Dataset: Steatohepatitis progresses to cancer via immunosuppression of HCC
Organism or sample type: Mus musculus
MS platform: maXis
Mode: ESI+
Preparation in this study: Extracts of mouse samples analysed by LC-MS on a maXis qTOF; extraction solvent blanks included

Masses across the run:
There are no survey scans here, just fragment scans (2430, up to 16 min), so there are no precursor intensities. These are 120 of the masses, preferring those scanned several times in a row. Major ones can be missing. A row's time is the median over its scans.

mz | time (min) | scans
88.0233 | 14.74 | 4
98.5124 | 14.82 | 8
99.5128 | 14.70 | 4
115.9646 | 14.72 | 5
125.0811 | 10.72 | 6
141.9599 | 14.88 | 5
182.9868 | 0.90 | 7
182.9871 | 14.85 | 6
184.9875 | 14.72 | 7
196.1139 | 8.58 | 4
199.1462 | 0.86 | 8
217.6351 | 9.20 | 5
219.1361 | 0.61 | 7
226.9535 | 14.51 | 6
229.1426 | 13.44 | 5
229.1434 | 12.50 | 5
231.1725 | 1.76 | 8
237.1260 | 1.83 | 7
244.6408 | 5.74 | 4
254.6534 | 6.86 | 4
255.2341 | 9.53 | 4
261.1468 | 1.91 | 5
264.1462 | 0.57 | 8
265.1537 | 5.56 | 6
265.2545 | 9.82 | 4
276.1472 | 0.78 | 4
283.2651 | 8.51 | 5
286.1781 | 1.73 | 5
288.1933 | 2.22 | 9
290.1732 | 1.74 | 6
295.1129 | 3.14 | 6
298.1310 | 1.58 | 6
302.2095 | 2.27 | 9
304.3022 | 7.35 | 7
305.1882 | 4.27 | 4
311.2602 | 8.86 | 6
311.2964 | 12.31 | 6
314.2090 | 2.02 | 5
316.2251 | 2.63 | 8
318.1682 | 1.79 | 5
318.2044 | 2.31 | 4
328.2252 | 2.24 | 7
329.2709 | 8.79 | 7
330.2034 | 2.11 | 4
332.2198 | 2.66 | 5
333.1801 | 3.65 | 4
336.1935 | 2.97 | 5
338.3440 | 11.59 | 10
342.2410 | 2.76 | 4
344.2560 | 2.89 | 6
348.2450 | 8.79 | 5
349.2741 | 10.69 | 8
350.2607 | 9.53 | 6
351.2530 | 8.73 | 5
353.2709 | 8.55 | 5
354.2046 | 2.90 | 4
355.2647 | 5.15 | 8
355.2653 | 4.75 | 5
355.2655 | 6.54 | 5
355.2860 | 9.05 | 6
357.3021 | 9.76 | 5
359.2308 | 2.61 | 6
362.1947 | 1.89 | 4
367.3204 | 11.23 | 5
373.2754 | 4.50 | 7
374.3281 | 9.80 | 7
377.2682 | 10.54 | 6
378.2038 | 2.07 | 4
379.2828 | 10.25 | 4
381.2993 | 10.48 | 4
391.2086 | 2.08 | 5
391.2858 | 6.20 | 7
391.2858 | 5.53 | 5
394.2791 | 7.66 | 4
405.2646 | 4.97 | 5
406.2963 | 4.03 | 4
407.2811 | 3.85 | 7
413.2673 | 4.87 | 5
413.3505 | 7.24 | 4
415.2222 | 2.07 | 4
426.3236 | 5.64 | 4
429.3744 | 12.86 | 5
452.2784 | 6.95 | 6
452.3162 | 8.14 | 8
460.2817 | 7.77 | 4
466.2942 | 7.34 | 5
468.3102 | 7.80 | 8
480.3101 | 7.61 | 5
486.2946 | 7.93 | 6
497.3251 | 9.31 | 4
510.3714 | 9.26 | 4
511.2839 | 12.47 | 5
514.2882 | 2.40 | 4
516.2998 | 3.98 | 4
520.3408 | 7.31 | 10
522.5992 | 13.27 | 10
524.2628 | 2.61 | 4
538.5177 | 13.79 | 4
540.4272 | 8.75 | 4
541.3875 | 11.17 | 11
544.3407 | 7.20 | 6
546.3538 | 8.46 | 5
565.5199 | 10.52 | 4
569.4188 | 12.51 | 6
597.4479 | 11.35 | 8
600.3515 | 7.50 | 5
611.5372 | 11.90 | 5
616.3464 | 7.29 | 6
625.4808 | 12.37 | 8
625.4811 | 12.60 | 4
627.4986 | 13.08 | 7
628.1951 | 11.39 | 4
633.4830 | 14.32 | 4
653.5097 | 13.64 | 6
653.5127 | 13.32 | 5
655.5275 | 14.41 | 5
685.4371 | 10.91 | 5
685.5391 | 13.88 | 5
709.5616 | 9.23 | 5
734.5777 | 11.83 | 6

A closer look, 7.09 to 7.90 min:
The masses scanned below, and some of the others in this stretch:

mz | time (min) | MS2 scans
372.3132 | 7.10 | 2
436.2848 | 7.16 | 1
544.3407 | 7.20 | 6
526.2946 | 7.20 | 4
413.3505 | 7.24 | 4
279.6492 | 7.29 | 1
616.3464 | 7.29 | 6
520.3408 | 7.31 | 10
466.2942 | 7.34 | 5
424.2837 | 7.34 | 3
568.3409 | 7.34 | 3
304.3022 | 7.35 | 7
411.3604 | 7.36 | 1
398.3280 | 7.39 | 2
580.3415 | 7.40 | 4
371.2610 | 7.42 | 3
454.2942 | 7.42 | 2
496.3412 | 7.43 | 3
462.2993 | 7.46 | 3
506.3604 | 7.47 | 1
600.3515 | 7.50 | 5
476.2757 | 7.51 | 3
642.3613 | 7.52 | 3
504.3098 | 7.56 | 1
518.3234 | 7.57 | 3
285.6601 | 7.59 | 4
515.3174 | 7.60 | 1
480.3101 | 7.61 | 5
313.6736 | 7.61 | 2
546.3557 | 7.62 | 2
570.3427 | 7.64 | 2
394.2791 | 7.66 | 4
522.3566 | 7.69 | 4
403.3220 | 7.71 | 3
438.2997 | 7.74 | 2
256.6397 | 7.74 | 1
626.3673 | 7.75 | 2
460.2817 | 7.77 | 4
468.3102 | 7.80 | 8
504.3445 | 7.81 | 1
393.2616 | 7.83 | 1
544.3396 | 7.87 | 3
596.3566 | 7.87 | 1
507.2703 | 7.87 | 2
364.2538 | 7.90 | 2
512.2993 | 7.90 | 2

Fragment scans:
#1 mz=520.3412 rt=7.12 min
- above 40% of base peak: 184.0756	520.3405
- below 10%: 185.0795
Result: Ion C26H51NO7P+, likely [M+H]+ of C26H50NO7P; structure open. Class: Glycerophospholipids.

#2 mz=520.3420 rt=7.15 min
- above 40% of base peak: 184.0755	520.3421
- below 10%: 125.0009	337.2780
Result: Ion C26H51NO7P+, likely [M+H]+ of C26H50NO7P; structure open. Class: Glycerophospholipids.
Peaks: 125.0009 C2H6O4P+ | 520.3421 C26H51NO7P+ precursor

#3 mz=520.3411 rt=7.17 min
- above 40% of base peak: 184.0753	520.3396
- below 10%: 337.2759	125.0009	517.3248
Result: Ion C26H51NO7P+, likely [M+H]+ of C26H50NO7P; structure open. Class: Glycerophospholipids.
Peaks: 125.0009 C2H6O4P+ | 337.2759 C21H37O3+ | 520.3396 C26H51NO7P+ precursor

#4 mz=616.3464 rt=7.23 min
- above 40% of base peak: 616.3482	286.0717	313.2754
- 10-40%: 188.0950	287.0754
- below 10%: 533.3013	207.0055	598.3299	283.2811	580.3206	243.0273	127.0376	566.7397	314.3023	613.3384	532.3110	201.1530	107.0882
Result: Ion C27H55NO12P+, likely [M+H]+ of C27H54NO12P; structure open. This scan alone may not settle the call.
Peaks: 207.0055 C6H8O6P+ | 313.2754 C19H37O3+ | 580.3206 C27H51NO10P+ (2 H2O lost) | 616.3482 C27H55NO12P+ precursor

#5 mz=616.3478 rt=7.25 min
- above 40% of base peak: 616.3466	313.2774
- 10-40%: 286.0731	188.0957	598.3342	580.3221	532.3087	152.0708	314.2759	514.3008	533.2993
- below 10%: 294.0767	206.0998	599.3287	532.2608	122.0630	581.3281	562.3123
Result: Tentative composition C27H55NO12P+.
Candidates for C27H54NO12P [M+H]+, with the chance of each: CCCCCCCCCCCCCCCC(=O)OCC(O)COP(=O)(O)OCCNCC1(O)OCC(O)C(O)C1O (0.15) | CCCCCCCCCCCCCCCC(=O)OC(CO)COP(=O)(O)OCCNCC1(O)OCC(O)C(O)C1O (0.08) | other (0.77)
Peaks: 152.0708 C8H10NO2+ | 562.3123 C27H49NO9P+ (3 H2O lost) | 580.3221 C27H51NO10P+ (2 H2O lost) | 598.3342 C27H53NO11P+ (H2O lost) | 616.3466 C27H55NO12P+ precursor

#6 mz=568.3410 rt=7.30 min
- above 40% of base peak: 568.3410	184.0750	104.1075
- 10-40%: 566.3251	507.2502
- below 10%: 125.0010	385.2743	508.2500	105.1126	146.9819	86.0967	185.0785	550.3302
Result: Probably LPC 22:6, C30H50NO7P, as [M+H]+.
Peaks: 86.0967 C5H12N+ | 104.1075 C5H14NO+ | 125.0010 C2H6O4P+ | 550.3302 C30H49NO6P+ (H2O lost) | 568.3410 C30H51NO7P+ precursor

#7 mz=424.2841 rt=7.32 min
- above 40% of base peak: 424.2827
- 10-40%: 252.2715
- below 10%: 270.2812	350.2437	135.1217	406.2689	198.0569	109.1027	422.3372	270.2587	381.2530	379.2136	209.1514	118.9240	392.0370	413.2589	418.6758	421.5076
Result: Tentative composition C20H43NO6P+.
Peaks: 109.1027 C8H13+ | 252.2715 C17H34N+ | 270.2812 C17H36NO+ | 350.2437 C17H37NO4P+ (C3H6O2 lost) | 406.2689 C20H41NO5P+ (H2O lost) | 424.2827 C20H43NO6P+ precursor

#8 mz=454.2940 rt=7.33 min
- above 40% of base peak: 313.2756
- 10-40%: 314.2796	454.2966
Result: Level 3: LPE 16:0 | C21H44NO7P | [M+H]+.
Peaks: 313.2756 C19H37O3+ | 454.2966 C21H45NO7P+ precursor

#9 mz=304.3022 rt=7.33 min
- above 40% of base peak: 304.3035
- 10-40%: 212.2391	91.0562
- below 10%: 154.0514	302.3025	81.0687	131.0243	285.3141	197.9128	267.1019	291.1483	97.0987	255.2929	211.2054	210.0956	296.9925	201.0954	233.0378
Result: [M]+ of C21H38N; a weak lead is Benzododecinium, CCCCCCCCCCCC[N+](C)(C)Cc1ccccc1 or something close to it.

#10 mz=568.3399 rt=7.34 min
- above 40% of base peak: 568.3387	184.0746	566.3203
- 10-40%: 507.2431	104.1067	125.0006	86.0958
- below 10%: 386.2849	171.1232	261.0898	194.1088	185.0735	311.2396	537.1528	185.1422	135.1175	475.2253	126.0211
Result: Level 3: LPC 22:6 | C30H50NO7P | [M+H]+.
Peaks: 86.0958 C5H12N+ | 104.1067 C5H14NO+ | 125.0006 C2H6O4P+ | 135.1175 C10H15+ | 311.2396 C22H31O+ | 568.3387 C30H51NO7P+ precursor

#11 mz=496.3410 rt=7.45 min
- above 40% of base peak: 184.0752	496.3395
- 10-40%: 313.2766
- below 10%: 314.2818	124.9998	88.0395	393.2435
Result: The ion is C24H51NO7P+. Class: Glycerophospholipids.
Peaks: 88.0395 C3H6NO2+ | 124.9998 C2H6O4P+ | 313.2766 C19H37O3+ | 393.2435 C19H38O6P+ | 496.3395 C24H51NO7P+ precursor

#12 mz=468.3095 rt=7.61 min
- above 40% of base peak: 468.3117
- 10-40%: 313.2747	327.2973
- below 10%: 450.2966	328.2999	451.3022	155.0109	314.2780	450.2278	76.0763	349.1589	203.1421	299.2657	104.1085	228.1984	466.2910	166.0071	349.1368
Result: Tentative composition C22H47NO7P+. Class: Glycerophospholipids.
Peaks: 76.0763 C3H10NO+ | 104.1085 C5H14NO+ | 155.0109 C3H8O5P+ | 203.1421 C14H19O+ | 228.1984 C13H26NO2+ | 313.2747 C19H37O3+ | 450.2966 C22H45NO6P+ (H2O lost) | 468.3117 C22H47NO7P+ precursor

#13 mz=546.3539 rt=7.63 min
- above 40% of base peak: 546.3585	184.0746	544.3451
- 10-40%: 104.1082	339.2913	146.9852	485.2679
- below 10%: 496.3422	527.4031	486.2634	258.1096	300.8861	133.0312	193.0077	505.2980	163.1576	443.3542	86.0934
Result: A weak lead: LPC 20:3, C28H52NO7P, [M+H]+.
Peaks: 104.1082 C5H14NO+ | 146.9852 C4H4O4P+ | 258.1096 C8H21NO6P+ | 339.2913 C21H39O3+ | 496.3422 C24H51NO7P+ (C4H2 lost) | 546.3585 C28H53NO7P+ precursor

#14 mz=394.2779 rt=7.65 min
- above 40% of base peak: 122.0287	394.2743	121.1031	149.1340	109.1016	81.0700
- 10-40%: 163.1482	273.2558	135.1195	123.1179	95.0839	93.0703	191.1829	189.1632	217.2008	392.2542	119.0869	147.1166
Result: Ion C23H40NO2S+, likely [M+H]+ of C23H39NO2S; structure open. Class: Prenol lipids. This scan alone may not settle the call.
Candidates for C23H39NO2S [M+H]+, with the chance of each: S-geranylgeranyl-cysteine, CC(C)=CCCC(C)=CCCC(C)=CCCC(C)=CCSCC(N)C(=O)O (0.09) | CC(C)=CCCC(C)=CCCC(C)=CCCC(C)=CCNC(CS)C(=O)O (0.05) | other (0.86)
Peaks: 81.0700 C6H9+ | 93.0703 C7H9+ | 109.1016 C8H13+ | 119.0869 C9H11+ | 121.1031 C9H13+ | 122.0287 C3H8NO2S+ | 123.1179 C9H15+ | 147.1166 C11H15+ | 149.1340 C11H17+ | 163.1482 C12H19+ | 189.1632 C14H21+ | 217.2008 C13H29S+ | 273.2558 C20H33+ | 394.2743 C23H40NO2S+ precursor

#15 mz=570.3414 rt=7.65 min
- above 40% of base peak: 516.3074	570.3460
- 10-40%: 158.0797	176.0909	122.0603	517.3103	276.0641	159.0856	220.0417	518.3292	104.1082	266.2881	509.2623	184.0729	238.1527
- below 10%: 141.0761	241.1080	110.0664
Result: Precursor loses 3 H2O to 516.3074. By mass alone: 104.1082 C5H14NO+.

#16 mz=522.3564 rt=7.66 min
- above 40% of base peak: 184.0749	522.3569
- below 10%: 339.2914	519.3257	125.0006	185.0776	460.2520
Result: The ion is C26H53NO7P+. Class: Glycerophospholipids.
Peaks: 125.0006 C2H6O4P+ | 339.2914 C21H39O3+ | 522.3569 C26H53NO7P+ precursor

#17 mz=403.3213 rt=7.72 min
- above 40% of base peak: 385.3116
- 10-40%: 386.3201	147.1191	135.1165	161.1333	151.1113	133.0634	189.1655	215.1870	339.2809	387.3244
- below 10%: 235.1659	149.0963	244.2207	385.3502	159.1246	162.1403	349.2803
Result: The ion is C26H43O3+.
Peaks: 135.1165 C10H15+ | 147.1191 C11H15+ | 149.0963 C10H13O+ | 151.1113 C10H15O+ | 161.1333 C12H17+ | 189.1655 C14H21+ | 385.3116 C26H41O2+ (H2O lost)

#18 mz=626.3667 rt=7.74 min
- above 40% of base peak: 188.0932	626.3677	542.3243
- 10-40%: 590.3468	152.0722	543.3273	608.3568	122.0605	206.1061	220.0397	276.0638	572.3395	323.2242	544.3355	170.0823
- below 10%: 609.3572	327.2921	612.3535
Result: Tentative formulas, best first: C36H53NO6P+, score 0.16; C31H52N3O10+, score 0.10. Precursor loses H2O to 608.3568, 2 H2O to 590.3468, 3 H2O to 572.3395.

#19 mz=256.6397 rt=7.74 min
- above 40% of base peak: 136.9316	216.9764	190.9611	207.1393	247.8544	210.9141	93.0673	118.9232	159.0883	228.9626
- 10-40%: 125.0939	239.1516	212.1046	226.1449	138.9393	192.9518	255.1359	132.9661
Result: Likely inorganic or metal-containing ion. This scan alone may not settle the call.

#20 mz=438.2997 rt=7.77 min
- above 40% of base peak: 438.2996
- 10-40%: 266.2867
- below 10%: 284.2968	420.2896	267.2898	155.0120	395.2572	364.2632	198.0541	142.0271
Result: Tentative: LPE O-16:1 (C21H44NO6P, [M+H]+). Double-bond position and branching are not determined. Compound class: ether lysophosphatidylethanolamine.
Peaks: 142.0271 C2H9NO4P+ | 266.2867 C18H36N+ | 284.2968 C18H38NO+ | 420.2896 C21H43NO5P+ (H2O lost) | 438.2996 C21H45NO6P+ precursor

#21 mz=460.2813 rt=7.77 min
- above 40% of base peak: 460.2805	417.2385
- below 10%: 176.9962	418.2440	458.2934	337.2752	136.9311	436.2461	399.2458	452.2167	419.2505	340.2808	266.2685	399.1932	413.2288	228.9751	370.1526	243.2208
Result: Appears at about the same time as scan 20, and together they fit one molecule, C21H44NO6P, as [M+H]+ there and [M+Na]+ here. A weak lead: LPE O-16:1, C21H44NO6P, [M+Na]+. This scan alone may not settle the call.
Peaks: 417.2385 C19H39NaO6P+ (C2H5N lost) | 419.2505 C19H41NaO6P+ (C2H3N lost) | 460.2805 C21H44NNaO6P+ precursor

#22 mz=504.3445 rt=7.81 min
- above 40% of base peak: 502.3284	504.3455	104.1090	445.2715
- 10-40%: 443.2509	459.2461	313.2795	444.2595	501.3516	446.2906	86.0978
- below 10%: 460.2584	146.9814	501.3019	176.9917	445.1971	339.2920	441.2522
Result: The ion is C24H52NNaO6P+.

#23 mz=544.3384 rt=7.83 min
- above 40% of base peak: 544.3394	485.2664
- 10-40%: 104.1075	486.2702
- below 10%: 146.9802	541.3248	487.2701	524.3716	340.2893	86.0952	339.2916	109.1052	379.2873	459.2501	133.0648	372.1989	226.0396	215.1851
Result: The ion is C26H52NNaO7P+. Class: Glycerophospholipids.
Peaks: 86.0952 C5H12N+ | 104.1075 C5H14NO+ | 459.2501 C21H41NaO7P+ (C5H11N lost) | 485.2664 C23H43NaO7P+ (C3H9N lost) | 544.3394 C26H52NNaO7P+ precursor

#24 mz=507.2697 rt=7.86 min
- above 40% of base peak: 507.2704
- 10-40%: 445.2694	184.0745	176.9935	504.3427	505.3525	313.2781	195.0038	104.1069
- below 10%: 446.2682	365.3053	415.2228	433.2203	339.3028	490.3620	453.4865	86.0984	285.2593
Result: By mass alone: 104.1069 C5H14NO+, 86.0984 C5H12N+. Possible markers: 104.1069 (choline).

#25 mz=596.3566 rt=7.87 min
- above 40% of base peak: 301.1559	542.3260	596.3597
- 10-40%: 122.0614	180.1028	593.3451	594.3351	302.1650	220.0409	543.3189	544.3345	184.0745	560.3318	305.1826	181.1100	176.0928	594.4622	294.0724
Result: Precursor loses 2 H2O to 560.3318, 3 H2O to 542.3260.

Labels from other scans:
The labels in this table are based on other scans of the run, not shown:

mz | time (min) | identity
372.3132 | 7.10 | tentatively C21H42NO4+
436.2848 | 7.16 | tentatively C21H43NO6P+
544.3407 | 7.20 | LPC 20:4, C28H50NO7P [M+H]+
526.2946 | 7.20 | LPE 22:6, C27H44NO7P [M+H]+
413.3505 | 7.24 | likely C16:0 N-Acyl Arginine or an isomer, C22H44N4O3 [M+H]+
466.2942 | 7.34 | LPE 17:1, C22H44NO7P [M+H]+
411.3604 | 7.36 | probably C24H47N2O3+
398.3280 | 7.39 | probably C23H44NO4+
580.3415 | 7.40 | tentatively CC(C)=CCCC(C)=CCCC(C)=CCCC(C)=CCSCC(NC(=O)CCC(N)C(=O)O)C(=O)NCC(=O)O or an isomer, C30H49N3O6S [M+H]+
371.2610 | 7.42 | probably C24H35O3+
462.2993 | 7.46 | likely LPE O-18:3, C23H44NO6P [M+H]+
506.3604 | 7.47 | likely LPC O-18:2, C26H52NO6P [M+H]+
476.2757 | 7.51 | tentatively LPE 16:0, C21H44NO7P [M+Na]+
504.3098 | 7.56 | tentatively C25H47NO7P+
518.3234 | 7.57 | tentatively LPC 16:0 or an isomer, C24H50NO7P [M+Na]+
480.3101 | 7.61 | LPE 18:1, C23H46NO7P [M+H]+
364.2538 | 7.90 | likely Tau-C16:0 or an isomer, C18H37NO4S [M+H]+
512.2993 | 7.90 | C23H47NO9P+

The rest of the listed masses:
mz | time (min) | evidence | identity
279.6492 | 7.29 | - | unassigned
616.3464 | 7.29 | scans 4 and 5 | probably C27H54NO12P [M+H]+
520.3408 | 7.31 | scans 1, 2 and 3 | probably C26H50NO7P [M+H]+
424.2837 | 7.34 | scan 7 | tentatively C20H43NO6P+
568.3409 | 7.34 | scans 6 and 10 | likely LPC 22:6, C30H50NO7P [M+H]+
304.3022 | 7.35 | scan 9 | tentatively Benzododecinium or an isomer, C21H38N [M]+, usually a lab contaminant
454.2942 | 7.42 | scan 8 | LPE 16:0, C21H44NO7P [M+H]+
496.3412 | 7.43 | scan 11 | C24H51NO7P+
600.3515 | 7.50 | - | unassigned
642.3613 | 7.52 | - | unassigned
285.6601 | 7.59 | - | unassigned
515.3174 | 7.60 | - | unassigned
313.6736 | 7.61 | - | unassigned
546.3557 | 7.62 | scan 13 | tentatively LPC 20:3, C28H52NO7P [M+H]+
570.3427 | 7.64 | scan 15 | unassigned
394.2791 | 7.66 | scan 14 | probably C23H39NO2S [M+H]+
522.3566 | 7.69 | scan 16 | C26H53NO7P+
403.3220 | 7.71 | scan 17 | C26H43O3+
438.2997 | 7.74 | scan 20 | tentatively LPE O-16:1 or an isomer, C21H44NO6P [M+H]+
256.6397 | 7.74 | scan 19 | probably an inorganic or metal-containing ion
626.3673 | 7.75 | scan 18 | unassigned
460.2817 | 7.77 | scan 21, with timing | probably [M+Na]+ of the molecule that gives 438.2997 (tentatively LPE O-16:1 or an isomer)
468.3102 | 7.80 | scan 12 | tentatively C22H47NO7P+
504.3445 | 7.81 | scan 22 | probably C24H52NNaO6P+
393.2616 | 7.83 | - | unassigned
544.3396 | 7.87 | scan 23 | C26H52NNaO7P+
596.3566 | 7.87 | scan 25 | unassigned
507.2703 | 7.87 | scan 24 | unassigned

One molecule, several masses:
- At 7.74 min, 2 masses probably come from one molecule, tentatively LPE O-16:1 or an isomer (C21H44NO6P): 438.2997 [M+H]+ and 460.2817 [M+Na]+.